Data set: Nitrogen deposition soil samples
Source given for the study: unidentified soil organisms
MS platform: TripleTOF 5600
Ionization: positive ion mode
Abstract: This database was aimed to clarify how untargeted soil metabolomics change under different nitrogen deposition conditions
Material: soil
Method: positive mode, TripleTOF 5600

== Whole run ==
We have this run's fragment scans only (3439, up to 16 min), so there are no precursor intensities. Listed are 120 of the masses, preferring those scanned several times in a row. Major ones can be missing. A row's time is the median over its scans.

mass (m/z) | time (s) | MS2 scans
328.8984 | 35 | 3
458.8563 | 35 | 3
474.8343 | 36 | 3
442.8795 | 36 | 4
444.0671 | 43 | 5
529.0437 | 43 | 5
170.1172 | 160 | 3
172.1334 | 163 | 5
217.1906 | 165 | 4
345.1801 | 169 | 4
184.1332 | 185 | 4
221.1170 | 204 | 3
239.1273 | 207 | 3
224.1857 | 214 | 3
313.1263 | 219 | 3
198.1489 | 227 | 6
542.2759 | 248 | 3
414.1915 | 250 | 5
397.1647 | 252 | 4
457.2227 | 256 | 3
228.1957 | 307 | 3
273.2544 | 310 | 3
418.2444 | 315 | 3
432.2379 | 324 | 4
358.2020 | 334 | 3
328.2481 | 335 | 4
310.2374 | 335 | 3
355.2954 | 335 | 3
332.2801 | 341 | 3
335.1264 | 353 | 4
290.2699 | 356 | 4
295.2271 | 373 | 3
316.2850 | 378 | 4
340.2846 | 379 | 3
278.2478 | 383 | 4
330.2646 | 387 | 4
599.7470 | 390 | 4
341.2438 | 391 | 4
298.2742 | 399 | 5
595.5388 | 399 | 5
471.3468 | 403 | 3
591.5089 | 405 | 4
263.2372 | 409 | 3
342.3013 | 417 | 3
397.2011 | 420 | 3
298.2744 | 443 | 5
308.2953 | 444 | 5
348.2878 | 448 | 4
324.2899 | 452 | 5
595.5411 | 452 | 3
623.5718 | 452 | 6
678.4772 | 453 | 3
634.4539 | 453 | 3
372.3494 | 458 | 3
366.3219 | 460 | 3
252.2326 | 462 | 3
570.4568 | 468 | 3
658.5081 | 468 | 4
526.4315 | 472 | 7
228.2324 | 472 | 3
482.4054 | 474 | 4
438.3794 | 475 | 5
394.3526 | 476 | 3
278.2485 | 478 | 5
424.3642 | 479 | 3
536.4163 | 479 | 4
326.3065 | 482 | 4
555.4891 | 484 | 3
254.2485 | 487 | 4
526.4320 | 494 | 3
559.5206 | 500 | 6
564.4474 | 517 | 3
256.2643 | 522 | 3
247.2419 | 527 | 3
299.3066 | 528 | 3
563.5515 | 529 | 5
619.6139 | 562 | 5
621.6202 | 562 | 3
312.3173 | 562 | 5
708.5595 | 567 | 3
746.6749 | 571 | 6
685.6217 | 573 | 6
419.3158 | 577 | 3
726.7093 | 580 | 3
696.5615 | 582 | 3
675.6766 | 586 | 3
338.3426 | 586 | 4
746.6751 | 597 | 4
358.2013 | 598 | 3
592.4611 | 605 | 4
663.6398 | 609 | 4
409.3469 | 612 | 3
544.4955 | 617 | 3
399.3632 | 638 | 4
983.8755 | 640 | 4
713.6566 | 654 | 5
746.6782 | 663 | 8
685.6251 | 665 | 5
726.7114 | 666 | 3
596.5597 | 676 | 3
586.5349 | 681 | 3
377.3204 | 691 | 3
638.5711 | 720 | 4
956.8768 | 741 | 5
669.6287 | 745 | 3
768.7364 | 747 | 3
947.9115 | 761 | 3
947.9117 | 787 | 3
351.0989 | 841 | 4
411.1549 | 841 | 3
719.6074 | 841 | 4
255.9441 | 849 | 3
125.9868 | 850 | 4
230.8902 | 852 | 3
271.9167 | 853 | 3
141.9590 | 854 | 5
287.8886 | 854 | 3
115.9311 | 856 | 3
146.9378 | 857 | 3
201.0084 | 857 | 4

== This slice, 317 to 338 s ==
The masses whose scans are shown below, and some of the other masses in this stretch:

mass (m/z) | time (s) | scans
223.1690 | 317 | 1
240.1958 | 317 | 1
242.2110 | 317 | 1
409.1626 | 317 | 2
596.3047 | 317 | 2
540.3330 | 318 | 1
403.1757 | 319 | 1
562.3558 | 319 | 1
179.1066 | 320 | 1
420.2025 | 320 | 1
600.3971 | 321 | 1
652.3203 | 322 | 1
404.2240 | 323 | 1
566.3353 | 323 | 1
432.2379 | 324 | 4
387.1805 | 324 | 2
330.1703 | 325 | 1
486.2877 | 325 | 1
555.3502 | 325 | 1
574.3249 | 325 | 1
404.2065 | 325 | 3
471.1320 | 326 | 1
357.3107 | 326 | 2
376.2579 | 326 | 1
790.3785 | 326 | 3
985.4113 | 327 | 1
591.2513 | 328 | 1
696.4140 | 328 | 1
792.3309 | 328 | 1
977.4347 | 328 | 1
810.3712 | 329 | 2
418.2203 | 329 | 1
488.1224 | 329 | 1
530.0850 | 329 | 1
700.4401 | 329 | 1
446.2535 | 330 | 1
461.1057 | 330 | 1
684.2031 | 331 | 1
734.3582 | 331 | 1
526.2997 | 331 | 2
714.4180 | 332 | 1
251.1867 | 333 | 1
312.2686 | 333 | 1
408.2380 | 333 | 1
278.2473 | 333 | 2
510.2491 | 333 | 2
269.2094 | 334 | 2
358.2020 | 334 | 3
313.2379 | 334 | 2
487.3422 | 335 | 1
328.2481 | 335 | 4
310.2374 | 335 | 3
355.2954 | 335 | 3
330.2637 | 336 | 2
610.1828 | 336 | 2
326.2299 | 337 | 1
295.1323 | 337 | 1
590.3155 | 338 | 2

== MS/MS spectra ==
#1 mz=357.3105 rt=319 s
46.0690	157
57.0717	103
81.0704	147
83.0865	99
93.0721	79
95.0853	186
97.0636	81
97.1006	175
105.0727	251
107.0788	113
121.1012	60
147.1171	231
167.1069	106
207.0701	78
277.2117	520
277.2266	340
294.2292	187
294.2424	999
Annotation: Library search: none. No confident formula. Fragments with one fitting formula: 97.1006 C7H13+, 83.0865 C6H11+, 81.0704 C6H9+.

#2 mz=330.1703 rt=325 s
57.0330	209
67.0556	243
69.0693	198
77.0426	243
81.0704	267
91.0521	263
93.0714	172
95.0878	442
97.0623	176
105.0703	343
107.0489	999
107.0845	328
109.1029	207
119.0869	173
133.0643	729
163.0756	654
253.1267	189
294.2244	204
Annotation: [M+NH4]+ of C19H20O4; probably c1cc(OCC2CO2)ccc1Cc1ccc(OCC2CO2)cc1 or a near isomer.
Peaks:
m/z 57.0330 C3H5O+
m/z 67.0556 C5H7+
m/z 69.0693 C5H9+
m/z 81.0704 C6H9+
m/z 93.0714 C7H9+
m/z 105.0703 C8H9+
m/z 107.0489 C7H7O+
m/z 107.0845 C8H11+
m/z 109.1029 C8H13+
m/z 119.0869 C9H11+
m/z 133.0643 C9H9O+ (C10H15NO3 lost)
m/z 163.0756 C10H11O2+ (C9H13NO2 lost)
Structure candidates for C19H20O4 [M+NH4]+, most likely first:
c1cc(OCC2CO2)ccc1Cc1ccc(OCC2CO2)cc1 42%
c1ccc(OCC2CO2)c(Cc2ccccc2OCC2CO2)c1 4%
not listed 54%

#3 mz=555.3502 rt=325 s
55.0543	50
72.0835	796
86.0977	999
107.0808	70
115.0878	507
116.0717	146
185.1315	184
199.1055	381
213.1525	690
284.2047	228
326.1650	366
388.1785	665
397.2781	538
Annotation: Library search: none. No confident formula. Fragments with one fitting formula: 116.0717 C5H10NO2+, 115.0878 C5H11N2O+, 107.0808 C3H11N2O2+, 86.0977 C5H12N+, 55.0543 C4H7+.

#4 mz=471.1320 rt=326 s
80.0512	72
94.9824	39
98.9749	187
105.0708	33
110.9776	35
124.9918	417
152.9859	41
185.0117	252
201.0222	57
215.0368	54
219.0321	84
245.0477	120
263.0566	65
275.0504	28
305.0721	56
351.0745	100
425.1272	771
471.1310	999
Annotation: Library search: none. No confident formula. Mass differences fit CH2O2 to 425.1272. Fragments with one fitting formula: 80.0512 C5H6N+.

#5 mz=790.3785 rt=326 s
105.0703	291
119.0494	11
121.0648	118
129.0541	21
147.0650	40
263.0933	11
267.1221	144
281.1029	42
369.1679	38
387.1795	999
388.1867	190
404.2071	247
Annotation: C44H56NO12+; most likely C22H26O6 as [2M+NH4]+. No structure assigned. This ion alone may not settle the call.
Peaks:
m/z 105.0703 C8H9+
m/z 121.0648 C8H9O+
m/z 147.0650 C6H11O4+
m/z 267.1221 C14H19O5+
m/z 281.1029 C14H17O6+
m/z 387.1795 C22H27O6+
m/z 404.2071 C22H30NO6+

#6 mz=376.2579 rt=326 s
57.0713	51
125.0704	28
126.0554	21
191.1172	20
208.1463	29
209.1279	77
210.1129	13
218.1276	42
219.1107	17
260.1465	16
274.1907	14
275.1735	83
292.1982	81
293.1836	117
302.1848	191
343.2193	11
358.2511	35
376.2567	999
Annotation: [M+H]+ of C21H33N3O3; best candidate, uncertain: CC(C)(C)C(=O)Nc1cc(NC(=O)C(C)(C)C)cc(NC(=O)C(C)(C)C)c1. Class: Benzene and substituted derivatives.
Peaks:
m/z 57.0713 C4H9+
m/z 125.0704 C6H9N2O+
m/z 126.0554 C6H8NO2+
m/z 191.1172 C11H15N2O+ (C10H19NO2 lost)
m/z 209.1279 C11H17N2O2+ (C10H17NO lost)
m/z 210.1129 C11H16NO3+ (C10H18N2 lost)
m/z 218.1276 C12H16N3O+ (C9H18O2 lost)
m/z 274.1907 C16H24N3O+ (C5H10O2 lost)
m/z 275.1735 C16H23N2O2+ (C5H11NO lost)
m/z 302.1848 C17H24N3O2+ (C4H10O lost)
m/z 358.2511 C21H32N3O2+ (H2O lost)
m/z 376.2567 precursor
Structure candidates for C21H33N3O3 [M+H]+, most likely first:
CC(C)(C)C(=O)Nc1cc(NC(=O)C(C)(C)C)cc(NC(=O)C(C)(C)C)c1 69%
not listed 31%

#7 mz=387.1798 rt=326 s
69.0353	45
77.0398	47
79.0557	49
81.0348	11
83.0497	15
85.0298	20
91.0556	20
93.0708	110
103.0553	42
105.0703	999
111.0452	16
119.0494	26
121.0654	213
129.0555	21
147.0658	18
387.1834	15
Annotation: Comes out with scan 5, and the two masses fit one molecule, C22H26O6, as [2M+NH4]+ there and [M+H]+ here. [M+H]+ of C22H26O6; best candidate, uncertain: Cc1ccc(C2OC3COC(c4ccc(C)cc4)OC3C(C(O)CO)O2)cc1.
Peaks:
m/z 77.0398 C6H5+
m/z 79.0557 C6H7+
m/z 93.0708 C7H9+
m/z 103.0553 C8H7+
m/z 105.0703 C8H9+
m/z 121.0654 C8H9O+
m/z 387.1834 precursor
Structure candidates for C22H26O6 [M+H]+, most likely first:
Cc1ccc(C2OC3COC(c4ccc(C)cc4)OC3C(C(O)CO)O2)cc1 50%
Cc1ccc(C2OCC(C3OC(c4ccc(C)cc4)OC3C(O)CO)O2)cc1 5%
Cc1ccc(C2OCC(C(O)C(O)C3COC(c4ccc(C)cc4)O3)O2)cc1 4%
not listed 41%

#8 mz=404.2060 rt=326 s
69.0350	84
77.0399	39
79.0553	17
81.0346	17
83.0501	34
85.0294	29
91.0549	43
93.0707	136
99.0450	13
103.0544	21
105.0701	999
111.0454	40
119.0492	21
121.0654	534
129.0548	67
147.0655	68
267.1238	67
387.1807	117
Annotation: Comes out with scan 7, and the two masses fit one molecule, C22H26O6, as [M+H]+ there and [M+NH4]+ here. That would make the ion C22H30NO6+.
Peaks:
m/z 69.0350 C4H5O+
m/z 91.0549 C7H7+
m/z 93.0707 C7H9+
m/z 105.0701 C8H9+
m/z 111.0454 C6H7O2+
m/z 121.0654 C8H9O+
m/z 129.0548 C6H9O3+
m/z 147.0655 C6H11O4+
m/z 267.1238 C14H19O5+ (C8H11NO lost)
m/z 387.1807 C22H27O6+ (NH3 lost)

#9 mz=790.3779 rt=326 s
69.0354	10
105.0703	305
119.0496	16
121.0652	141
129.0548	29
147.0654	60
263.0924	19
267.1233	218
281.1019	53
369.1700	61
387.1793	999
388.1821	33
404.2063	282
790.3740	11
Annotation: Comes out with scan 7, and the two masses fit one molecule, C22H26O6, as [M+H]+ there and [2M+NH4]+ here. So this ion is probably C44H56NO12+.
Peaks:
m/z 105.0703 C8H9+
m/z 121.0652 C8H9O+
m/z 147.0654 C6H11O4+
m/z 267.1233 C14H19O5+
m/z 281.1019 C14H17O6+
m/z 369.1700 C22H25O5+
m/z 387.1793 C22H27O6+
m/z 404.2063 C22H30NO6+
m/z 790.3740 precursor

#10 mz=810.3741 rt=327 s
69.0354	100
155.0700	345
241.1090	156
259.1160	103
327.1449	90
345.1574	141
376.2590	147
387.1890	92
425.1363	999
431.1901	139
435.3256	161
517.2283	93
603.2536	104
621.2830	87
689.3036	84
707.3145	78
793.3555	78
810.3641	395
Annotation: [M+NH4]+ of C36H56O19, probably CC(O)CC(=O)OC(C)CC(=O)OC(C)CC(=O)OC(C)CC(=O)OC(C)CC(=O)OC(C)CC(=O)OC(C)CC(=O)OC(C)CC(=O)OC(C)CC(=O)O.
Peaks:
m/z 155.0700 C8H11O3+
m/z 241.1090 C12H17O5+
m/z 259.1160 C12H19O6+
m/z 327.1449 C16H23O7+
m/z 345.1574 C16H25O8+
m/z 387.1890 C15H31O11+
m/z 435.3256 C30H43O2+
m/z 517.2283 C24H37O12+
m/z 603.2536 C24H43O17+
m/z 689.3036 C32H49O16+ (C4H11NO3 lost)
m/z 707.3145 C32H51O17+ (C4H9NO2 lost)
m/z 793.3555 C36H57O19+ (NH3 lost)
Structure candidates for C36H56O19 [M+NH4]+, most likely first:
CC(O)CC(=O)OC(C)CC(=O)OC(C)CC(=O)OC(C)CC(=O)OC(C)CC(=O)OC(C)CC(=O)OC(C)CC(=O)OC(C)CC(=O)OC(C)CC(=O)O 71%
not listed 29%

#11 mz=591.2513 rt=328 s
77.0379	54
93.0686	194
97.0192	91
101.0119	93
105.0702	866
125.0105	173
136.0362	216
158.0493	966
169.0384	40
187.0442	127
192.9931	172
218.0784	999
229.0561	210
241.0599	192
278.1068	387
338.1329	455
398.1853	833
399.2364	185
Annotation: Formula C33H35FN2O7 ([M+H]+), rings plus double bonds: 17. No structure assigned.
Peaks:
m/z 77.0379 C6H5+
m/z 93.0686 C7H9+
m/z 97.0192 C4H2FN2+
m/z 338.1329 C24H17FN+

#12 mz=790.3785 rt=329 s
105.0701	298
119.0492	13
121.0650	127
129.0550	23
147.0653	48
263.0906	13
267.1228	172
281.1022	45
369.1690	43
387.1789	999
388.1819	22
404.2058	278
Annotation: Elutes with scan 7, and together they fit one molecule, C22H26O6, as [M+H]+ there and [2M+NH4]+ here. The ion is then C44H56NO12+.
Peaks:
m/z 105.0701 C8H9+
m/z 121.0650 C8H9O+
m/z 147.0653 C6H11O4+
m/z 267.1228 C14H19O5+
m/z 281.1022 C14H17O6+
m/z 369.1690 C22H25O5+

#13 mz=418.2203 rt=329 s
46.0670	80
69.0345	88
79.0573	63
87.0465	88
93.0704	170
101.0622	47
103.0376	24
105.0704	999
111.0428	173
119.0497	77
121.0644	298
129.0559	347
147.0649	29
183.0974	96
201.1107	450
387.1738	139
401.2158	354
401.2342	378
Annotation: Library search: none. No confident formula. Fragments with one fitting formula: 105.0704 C8H9+, 93.0704 C7H9+.

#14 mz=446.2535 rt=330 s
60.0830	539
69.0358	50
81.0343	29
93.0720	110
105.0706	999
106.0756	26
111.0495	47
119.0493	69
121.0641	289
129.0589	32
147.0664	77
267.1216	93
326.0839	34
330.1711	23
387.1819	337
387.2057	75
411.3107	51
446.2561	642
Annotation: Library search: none. No confident formula. Mass differences fit C3H9N to 387.1819. Fragments with one fitting formula: 105.0706 C8H9+.

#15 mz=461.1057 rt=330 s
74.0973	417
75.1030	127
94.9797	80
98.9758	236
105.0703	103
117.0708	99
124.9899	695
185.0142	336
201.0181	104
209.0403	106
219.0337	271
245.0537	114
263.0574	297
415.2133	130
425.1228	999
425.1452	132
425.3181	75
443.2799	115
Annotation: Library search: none. No confident formula. Fragments with one fitting formula: 117.0708 C9H9+, 105.0703 C8H9+, 74.0973 C4H12N+.

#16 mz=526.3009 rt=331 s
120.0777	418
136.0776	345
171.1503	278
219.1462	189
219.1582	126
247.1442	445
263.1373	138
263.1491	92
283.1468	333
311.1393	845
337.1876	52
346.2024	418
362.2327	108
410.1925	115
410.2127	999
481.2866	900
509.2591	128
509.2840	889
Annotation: Best ion formula, uncertain: C28H40N5O5+.
Peaks:
m/z 120.0777 C3H10N3O2+
m/z 136.0776 C8H10NO+
m/z 171.1503 C9H19N2O+
m/z 219.1462 C8H19N4O3+
m/z 247.1442 C14H19N2O2+
m/z 263.1491 C13H19N4O2+
m/z 311.1393 C18H19N2O3+
m/z 337.1876 C16H25N4O4+ (C12H15NO lost)
m/z 481.2866 C27H37N4O4+ (CH3NO lost)

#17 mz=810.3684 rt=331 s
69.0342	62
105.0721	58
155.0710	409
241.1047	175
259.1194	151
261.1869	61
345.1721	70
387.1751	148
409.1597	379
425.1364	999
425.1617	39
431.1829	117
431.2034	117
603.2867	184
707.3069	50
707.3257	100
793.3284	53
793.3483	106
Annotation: [M+NH4]+ of C36H56O19; best candidate, uncertain: CC(O)CC(=O)OC(C)CC(=O)OC(C)CC(=O)OC(C)CC(=O)OC(C)CC(=O)OC(C)CC(=O)OC(C)CC(=O)OC(C)CC(=O)OC(C)CC(=O)O. This scan alone may not settle the call.
Peaks:
m/z 69.0342 C4H5O+
m/z 155.0710 C8H11O3+
m/z 259.1194 C12H19O6+
m/z 261.1869 C17H25O2+
m/z 345.1721 C20H25O5+
m/z 387.1751 C29H23O+
m/z 603.2867 C25H47O16+
m/z 707.3069 C32H51O17+ (C4H9NO2 lost)
m/z 793.3483 C36H57O19+ (NH3 lost)
Structure candidates for C36H56O19 [M+NH4]+, most likely first:
CC(O)CC(=O)OC(C)CC(=O)OC(C)CC(=O)OC(C)CC(=O)OC(C)CC(=O)OC(C)CC(=O)OC(C)CC(=O)OC(C)CC(=O)OC(C)CC(=O)O 57%
not listed 43%

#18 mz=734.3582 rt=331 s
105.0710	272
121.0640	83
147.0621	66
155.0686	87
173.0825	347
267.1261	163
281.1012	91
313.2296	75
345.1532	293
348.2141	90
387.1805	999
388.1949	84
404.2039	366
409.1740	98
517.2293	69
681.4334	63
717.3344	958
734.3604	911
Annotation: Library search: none. No confident formula. Mass differences fit NH3 to 717.3344. Fragments with one fitting formula: 105.0710 C8H9+.

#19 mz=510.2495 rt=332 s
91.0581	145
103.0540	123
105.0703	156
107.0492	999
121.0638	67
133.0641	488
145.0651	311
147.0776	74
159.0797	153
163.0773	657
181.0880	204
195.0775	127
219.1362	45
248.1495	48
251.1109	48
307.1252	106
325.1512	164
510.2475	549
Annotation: Best ion formula, uncertain: C29H36NO7+.
Peaks:
m/z 103.0540 C8H7+
m/z 105.0703 C8H9+
m/z 107.0492 C7H7O+
m/z 121.0638 C8H9O+
m/z 133.0641 C9H9O+
m/z 145.0651 C10H9O+
m/z 159.0797 C11H11O+
m/z 163.0773 C10H11O2+
m/z 181.0880 C10H13O3+
m/z 248.1495 C11H22NO5+
m/z 251.1109 C10H19O7+
m/z 510.2475 precursor

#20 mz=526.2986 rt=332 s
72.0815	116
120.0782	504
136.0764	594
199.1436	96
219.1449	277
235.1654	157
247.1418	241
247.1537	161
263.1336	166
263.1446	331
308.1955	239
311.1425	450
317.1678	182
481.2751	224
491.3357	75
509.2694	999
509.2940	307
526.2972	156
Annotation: Best ion formula, uncertain: C28H40N5O5+. This scan alone may not settle the call.
Peaks:
m/z 72.0815 C4H10N+
m/z 136.0764 C8H10NO+
m/z 199.1436 C10H19N2O2+
m/z 219.1449 C8H19N4O3+
m/z 235.1654 C10H23N2O4+
m/z 247.1418 C9H19N4O4+
m/z 263.1336 C9H19N4O5+
m/z 263.1446 C19H19O+
m/z 311.1425 C18H19N2O3+
m/z 317.1678 C21H21N2O+

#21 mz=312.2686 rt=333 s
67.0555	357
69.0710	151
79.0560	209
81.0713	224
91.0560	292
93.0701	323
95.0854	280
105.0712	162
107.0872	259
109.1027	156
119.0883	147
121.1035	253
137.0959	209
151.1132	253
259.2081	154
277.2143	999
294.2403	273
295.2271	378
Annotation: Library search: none. No confident formula. Fragments with one fitting formula: 151.1132 C10H15O+, 109.1027 C8H13+, 107.0872 C8H11+, 93.0701 C7H9+, 81.0713 C6H9+, 69.0710 C5H9+, 67.0555 C5H7+.

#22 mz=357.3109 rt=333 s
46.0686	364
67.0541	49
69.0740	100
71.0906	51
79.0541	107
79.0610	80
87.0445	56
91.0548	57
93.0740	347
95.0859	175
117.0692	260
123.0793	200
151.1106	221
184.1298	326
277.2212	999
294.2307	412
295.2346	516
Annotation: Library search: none. No confident formula. Fragments with one fitting formula: 95.0859 C7H11+, 91.0548 C7H7+, 87.0445 C4H7O2+.

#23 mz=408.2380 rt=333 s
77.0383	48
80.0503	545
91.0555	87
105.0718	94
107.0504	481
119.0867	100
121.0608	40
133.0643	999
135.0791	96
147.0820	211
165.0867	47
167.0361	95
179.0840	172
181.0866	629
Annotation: Ion formula C22H34NO6+; adduct and structure open.
Peaks:
m/z 77.0383 C6H5+
m/z 91.0555 C7H7+
m/z 107.0504 C7H7O+
m/z 119.0867 C9H11+
m/z 133.0643 C9H9O+
m/z 147.0820 C10H11O+
m/z 181.0866 C10H13O3+

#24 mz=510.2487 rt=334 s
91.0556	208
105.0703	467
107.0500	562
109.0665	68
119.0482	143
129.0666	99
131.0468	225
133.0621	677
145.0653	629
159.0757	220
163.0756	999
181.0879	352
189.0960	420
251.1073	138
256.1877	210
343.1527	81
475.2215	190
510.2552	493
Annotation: Best ion formula, uncertain: C29H36NO7+.
Peaks:
m/z 91.0556 C7H7+
m/z 105.0703 C8H9+
m/z 107.0500 C7H7O+
m/z 109.0665 C7H9O+
m/z 119.0482 C8H7O+
m/z 145.0653 C10H9O+
m/z 163.0756 C10H11O2+
m/z 181.0879 C10H13O3+
m/z 251.1073 C17H15O2+
m/z 343.1527 C20H23O5+ (C9H13NO2 lost)
m/z 510.2552 precursor

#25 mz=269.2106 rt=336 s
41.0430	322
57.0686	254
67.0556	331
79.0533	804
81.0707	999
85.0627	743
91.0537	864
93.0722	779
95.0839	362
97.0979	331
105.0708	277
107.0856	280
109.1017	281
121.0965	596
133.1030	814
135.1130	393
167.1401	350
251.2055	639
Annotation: Best ion formula, uncertain: C16H29O3+. Much of the strong signal is not assigned to this ion.

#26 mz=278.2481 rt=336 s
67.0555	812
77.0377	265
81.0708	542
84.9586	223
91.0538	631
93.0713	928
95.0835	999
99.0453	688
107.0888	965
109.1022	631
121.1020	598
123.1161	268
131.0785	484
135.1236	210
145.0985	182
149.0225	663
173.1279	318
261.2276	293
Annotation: Ion formula C18H32NO+; adduct and structure open. Much of the strong signal is not assigned to this ion.

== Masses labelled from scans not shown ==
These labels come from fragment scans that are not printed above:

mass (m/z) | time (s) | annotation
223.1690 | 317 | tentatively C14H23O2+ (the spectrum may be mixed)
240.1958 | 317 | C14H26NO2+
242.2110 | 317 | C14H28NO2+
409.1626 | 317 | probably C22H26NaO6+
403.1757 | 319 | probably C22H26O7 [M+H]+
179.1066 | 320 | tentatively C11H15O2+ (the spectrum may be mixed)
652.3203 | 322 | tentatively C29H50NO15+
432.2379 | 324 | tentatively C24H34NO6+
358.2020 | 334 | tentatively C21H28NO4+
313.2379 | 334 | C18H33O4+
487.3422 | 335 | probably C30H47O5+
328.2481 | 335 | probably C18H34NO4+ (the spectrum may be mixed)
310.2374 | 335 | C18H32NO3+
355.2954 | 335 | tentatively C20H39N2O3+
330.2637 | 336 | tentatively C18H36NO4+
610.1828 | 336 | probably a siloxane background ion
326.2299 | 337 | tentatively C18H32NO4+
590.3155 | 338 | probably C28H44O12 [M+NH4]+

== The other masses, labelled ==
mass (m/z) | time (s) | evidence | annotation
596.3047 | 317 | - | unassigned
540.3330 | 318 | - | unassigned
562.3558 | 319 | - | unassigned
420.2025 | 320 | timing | probably [M+NH4]+ of the molecule that gives 403.1757 (C22H26O7)
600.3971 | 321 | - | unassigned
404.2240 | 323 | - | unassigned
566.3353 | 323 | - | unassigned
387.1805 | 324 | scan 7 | tentatively Cc1ccc(C2OC3COC(c4ccc(C)cc4)OC3C(C(O)CO)O2)cc1, C22H26O6 [M+H]+
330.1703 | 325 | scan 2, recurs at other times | likely c1cc(OCC2CO2)ccc1Cc1ccc(OCC2CO2)cc1 or an isomer, C19H20O4 [M+NH4]+, usually a lab contaminant (perhaps background, or a peak's tail)
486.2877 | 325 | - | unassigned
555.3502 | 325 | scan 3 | unassigned
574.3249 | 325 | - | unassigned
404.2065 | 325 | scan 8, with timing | probably [M+NH4]+ of the molecule that gives 387.1805 (C22H26O6)
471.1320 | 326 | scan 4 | unassigned
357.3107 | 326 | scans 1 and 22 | unassigned
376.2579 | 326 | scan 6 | tentatively CC(C)(C)C(=O)Nc1cc(NC(=O)C(C)(C)C)cc(NC(=O)C(C)(C)C)c1, C21H33N3O3 [M+H]+, usually a lab contaminant
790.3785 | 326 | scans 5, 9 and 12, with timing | probably [2M+NH4]+ of the molecule that gives 387.1805 (C22H26O6)
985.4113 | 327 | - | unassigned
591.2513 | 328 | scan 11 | probably C33H35FN2O7 [M+H]+
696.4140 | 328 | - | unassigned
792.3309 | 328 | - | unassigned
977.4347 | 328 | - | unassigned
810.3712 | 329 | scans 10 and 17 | likely CC(O)CC(=O)OC(C)CC(=O)OC(C)CC(=O)OC(C)CC(=O)OC(C)CC(=O)OC(C)CC(=O)OC(C)CC(=O)OC(C)CC(=O)OC(C)CC(=O)O, C36H56O19 [M+NH4]+, usually a lab contaminant
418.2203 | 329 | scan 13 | unassigned
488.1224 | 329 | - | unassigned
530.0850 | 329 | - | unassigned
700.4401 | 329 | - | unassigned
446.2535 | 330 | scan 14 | unassigned
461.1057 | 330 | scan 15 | unassigned
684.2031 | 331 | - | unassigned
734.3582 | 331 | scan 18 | unassigned
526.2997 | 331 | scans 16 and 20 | tentatively C28H40N5O5+
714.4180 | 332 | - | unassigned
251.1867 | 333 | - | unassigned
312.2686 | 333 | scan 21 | unassigned
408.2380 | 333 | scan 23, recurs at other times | C22H34NO6+ (perhaps background, or a peak's tail)
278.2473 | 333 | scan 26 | probably C18H32NO+ (the spectrum may be mixed)
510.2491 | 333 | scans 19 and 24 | tentatively C29H36NO7+
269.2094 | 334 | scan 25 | tentatively C16H29O3+ (the spectrum may be mixed)
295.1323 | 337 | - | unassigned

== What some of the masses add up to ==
- At 319 s, 2 masses probably come from one molecule, C22H26O7: 403.1757 [M+H]+ and 420.2025 [M+NH4]+.
- At 324 s, 3 masses probably come from one molecule, tentatively Cc1ccc(C2OC3COC(c4ccc(C)cc4)OC3C(C(O)CO)O2)cc1 (C22H26O6): 387.1805 [M+H]+, 404.2065 [M+NH4]+ and 790.3785 [2M+NH4]+.